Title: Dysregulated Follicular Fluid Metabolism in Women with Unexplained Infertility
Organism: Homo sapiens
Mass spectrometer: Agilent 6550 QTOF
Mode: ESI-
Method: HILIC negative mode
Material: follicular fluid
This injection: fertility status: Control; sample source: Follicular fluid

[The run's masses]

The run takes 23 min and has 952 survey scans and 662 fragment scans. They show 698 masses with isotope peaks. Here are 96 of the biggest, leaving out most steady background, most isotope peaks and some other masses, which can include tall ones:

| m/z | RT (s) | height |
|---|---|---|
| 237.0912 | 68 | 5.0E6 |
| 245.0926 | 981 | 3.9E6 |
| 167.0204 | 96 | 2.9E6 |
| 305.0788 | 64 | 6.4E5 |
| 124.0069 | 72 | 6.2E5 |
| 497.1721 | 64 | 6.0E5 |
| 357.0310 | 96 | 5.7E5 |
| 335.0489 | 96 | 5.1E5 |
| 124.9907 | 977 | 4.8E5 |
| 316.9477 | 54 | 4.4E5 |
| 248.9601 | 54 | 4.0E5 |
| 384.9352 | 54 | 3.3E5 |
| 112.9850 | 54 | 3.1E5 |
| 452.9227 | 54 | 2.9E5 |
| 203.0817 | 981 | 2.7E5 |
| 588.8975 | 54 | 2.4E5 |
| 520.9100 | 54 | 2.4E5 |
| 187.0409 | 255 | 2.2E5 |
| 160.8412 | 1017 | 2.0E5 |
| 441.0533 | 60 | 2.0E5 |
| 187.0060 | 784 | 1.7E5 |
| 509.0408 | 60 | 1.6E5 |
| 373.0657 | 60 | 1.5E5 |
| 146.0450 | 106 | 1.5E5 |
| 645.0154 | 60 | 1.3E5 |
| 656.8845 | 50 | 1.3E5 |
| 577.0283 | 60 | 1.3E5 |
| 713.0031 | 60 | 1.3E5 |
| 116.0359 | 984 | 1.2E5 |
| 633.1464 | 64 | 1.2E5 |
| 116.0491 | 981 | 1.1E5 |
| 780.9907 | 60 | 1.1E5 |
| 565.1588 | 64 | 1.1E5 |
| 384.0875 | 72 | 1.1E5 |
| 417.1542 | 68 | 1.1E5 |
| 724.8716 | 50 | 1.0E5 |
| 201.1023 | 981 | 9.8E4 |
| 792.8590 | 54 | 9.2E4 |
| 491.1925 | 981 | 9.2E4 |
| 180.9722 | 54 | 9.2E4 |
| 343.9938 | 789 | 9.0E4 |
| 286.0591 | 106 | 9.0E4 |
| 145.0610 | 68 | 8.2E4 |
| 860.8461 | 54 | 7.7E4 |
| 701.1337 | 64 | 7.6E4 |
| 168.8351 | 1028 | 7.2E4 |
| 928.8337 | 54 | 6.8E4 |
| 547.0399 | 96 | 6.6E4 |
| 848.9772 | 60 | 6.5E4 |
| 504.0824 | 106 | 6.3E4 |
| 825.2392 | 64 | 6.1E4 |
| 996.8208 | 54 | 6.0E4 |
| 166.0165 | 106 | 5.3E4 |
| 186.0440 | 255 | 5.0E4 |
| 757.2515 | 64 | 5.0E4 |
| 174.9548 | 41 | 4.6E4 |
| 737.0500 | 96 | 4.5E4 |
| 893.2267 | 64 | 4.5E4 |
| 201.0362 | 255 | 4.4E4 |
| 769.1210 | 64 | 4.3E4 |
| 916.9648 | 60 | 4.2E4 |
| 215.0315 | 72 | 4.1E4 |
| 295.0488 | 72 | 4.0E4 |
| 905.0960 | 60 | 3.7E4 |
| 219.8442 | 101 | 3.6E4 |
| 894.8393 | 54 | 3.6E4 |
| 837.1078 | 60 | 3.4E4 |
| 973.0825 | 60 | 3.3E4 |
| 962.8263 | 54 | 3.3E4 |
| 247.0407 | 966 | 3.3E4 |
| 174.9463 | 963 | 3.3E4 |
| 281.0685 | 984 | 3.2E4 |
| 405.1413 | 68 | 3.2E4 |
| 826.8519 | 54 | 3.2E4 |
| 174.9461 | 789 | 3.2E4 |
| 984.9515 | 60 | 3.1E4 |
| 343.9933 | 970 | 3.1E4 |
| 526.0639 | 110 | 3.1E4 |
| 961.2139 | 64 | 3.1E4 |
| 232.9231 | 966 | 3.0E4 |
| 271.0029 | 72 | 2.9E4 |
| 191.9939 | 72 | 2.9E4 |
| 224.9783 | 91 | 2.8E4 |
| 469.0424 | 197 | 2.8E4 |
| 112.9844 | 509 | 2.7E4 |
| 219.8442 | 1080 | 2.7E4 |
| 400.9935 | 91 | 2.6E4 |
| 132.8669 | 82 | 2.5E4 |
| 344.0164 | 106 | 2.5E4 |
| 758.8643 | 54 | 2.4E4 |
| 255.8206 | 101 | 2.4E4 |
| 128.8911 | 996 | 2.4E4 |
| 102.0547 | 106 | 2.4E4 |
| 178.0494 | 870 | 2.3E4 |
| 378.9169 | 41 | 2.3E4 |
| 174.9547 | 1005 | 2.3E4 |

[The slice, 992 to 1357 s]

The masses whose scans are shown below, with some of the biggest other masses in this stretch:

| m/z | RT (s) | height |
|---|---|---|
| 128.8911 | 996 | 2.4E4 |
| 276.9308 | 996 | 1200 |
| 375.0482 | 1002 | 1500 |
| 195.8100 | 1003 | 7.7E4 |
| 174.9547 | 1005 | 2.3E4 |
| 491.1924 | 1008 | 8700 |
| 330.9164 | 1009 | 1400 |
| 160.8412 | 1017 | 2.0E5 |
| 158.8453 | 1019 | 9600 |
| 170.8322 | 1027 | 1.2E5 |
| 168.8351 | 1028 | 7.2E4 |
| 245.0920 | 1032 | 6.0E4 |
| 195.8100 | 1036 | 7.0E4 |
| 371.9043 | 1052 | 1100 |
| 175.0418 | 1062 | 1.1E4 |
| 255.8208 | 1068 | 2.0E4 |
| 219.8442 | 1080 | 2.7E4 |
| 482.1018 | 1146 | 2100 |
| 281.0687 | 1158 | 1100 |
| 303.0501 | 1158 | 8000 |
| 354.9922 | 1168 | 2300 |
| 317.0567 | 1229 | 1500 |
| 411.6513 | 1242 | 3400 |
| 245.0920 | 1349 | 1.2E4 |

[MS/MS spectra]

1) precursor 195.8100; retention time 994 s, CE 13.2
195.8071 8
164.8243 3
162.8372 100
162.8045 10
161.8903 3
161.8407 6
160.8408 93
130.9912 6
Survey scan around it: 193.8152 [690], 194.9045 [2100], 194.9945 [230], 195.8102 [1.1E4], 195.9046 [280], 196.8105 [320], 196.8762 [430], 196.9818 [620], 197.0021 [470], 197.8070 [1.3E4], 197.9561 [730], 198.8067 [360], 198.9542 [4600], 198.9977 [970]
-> Reads as inorganic or metal-containing ion.

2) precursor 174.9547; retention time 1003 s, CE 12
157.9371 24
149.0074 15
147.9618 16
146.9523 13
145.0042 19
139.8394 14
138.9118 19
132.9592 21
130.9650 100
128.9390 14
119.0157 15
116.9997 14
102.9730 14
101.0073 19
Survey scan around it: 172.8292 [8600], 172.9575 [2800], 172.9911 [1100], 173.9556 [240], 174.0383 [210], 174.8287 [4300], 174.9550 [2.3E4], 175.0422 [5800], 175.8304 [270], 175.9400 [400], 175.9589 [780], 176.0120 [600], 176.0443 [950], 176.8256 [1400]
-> Ion formula probably CH5O6P2-. This scan alone may not settle the call. Much of the strong signal is not assigned to this ion.

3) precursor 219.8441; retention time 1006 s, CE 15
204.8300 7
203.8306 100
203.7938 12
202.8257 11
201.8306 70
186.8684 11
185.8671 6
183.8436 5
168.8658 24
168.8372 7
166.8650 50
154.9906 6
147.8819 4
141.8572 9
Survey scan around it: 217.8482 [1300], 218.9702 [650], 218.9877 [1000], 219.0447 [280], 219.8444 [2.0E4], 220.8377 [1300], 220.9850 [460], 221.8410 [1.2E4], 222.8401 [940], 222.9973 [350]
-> Reads as inorganic or metal-containing ion.

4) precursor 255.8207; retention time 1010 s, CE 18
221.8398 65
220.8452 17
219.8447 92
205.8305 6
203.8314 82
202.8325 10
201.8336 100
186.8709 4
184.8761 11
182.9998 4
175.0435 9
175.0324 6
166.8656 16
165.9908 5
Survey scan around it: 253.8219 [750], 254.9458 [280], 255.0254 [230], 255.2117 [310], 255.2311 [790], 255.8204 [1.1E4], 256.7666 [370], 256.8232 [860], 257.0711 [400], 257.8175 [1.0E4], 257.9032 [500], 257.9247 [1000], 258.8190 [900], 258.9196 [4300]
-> Reads as inorganic or metal-containing ion.

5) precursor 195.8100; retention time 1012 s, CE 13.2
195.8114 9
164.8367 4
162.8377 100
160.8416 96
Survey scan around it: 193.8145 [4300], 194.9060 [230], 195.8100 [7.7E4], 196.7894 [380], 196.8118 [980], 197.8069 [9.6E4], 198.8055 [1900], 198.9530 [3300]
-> Reads as inorganic or metal-containing ion.

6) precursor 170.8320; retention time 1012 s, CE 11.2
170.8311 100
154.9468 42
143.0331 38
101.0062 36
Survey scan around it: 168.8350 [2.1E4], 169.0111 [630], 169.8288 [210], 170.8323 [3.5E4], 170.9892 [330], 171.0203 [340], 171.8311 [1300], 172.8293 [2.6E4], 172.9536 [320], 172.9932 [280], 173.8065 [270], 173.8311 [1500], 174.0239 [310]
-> Reads as inorganic or metal-containing ion. This scan alone may not settle the call.

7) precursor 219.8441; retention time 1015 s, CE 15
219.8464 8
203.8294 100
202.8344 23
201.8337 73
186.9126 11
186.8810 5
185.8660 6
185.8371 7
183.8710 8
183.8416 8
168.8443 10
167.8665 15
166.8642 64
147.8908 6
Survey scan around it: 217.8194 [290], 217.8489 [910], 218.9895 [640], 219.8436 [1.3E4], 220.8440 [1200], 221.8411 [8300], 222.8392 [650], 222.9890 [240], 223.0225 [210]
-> Reads as inorganic or metal-containing ion.

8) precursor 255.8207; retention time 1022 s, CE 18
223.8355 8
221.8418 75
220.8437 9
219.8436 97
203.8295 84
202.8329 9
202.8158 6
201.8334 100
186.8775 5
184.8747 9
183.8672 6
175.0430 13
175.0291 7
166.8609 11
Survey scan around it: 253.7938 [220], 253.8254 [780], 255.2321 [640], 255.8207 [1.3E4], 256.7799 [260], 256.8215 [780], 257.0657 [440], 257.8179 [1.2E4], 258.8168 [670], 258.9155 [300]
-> Reads as inorganic or metal-containing ion.

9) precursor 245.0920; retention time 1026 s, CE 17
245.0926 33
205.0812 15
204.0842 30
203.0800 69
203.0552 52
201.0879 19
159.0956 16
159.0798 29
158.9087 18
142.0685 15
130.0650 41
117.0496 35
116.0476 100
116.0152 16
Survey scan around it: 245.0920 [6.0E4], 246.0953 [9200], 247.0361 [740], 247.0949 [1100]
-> Ion C13H13N2O3-, likely [M-H]- of C13H14N2O3; structure open.

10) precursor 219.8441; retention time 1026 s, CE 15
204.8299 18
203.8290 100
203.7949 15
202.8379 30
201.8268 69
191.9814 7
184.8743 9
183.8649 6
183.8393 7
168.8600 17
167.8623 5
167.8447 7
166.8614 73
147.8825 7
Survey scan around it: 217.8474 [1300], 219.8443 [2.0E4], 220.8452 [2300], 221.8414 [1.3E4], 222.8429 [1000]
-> Reads as inorganic or metal-containing ion.

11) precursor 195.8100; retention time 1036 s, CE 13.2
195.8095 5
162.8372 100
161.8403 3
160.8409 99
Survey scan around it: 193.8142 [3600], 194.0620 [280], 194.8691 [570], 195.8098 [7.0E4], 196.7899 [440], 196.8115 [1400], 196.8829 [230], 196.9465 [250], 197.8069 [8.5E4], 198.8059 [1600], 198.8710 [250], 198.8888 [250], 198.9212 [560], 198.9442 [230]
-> Reads as inorganic or metal-containing ion.

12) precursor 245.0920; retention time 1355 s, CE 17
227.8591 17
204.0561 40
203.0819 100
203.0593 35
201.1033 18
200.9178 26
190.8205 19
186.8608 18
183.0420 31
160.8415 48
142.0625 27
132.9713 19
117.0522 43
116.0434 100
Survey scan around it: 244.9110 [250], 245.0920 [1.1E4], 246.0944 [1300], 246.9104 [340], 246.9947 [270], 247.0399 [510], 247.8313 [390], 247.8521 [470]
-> Ion formula probably C13H13N2O3-. This scan alone may not settle the call. Much of the strong signal is not assigned to this ion.

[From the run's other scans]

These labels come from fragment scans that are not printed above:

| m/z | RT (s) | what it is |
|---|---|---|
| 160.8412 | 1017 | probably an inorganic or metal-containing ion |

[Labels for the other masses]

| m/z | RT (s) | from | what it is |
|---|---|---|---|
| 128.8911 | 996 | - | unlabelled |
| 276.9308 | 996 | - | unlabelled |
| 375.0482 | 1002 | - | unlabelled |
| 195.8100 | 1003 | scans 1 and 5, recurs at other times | probably an inorganic or metal-containing ion (perhaps background, or a peak's tail) |
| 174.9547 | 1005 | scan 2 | tentatively CH5O6P2- (the spectrum may be mixed) |
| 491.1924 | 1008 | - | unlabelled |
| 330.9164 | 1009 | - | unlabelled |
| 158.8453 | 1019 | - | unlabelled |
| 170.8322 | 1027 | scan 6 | probably an inorganic or metal-containing ion |
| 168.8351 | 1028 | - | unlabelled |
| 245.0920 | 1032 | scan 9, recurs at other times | probably C13H14N2O3 [M-H]- (perhaps background, or a peak's tail) |
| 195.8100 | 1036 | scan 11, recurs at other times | probably an inorganic or metal-containing ion (perhaps background, or a peak's tail) |
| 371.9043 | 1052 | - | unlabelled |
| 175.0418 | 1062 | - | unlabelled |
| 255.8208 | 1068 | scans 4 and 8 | probably an inorganic or metal-containing ion |
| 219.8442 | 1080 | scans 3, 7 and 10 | probably an inorganic or metal-containing ion |
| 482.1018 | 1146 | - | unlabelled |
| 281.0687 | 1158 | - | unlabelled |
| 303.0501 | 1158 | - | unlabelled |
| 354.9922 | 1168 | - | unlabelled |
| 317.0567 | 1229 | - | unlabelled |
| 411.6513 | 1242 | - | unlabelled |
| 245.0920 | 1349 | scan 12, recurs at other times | tentatively C13H13N2O3- (the spectrum may be mixed) (perhaps background, or a peak's tail) |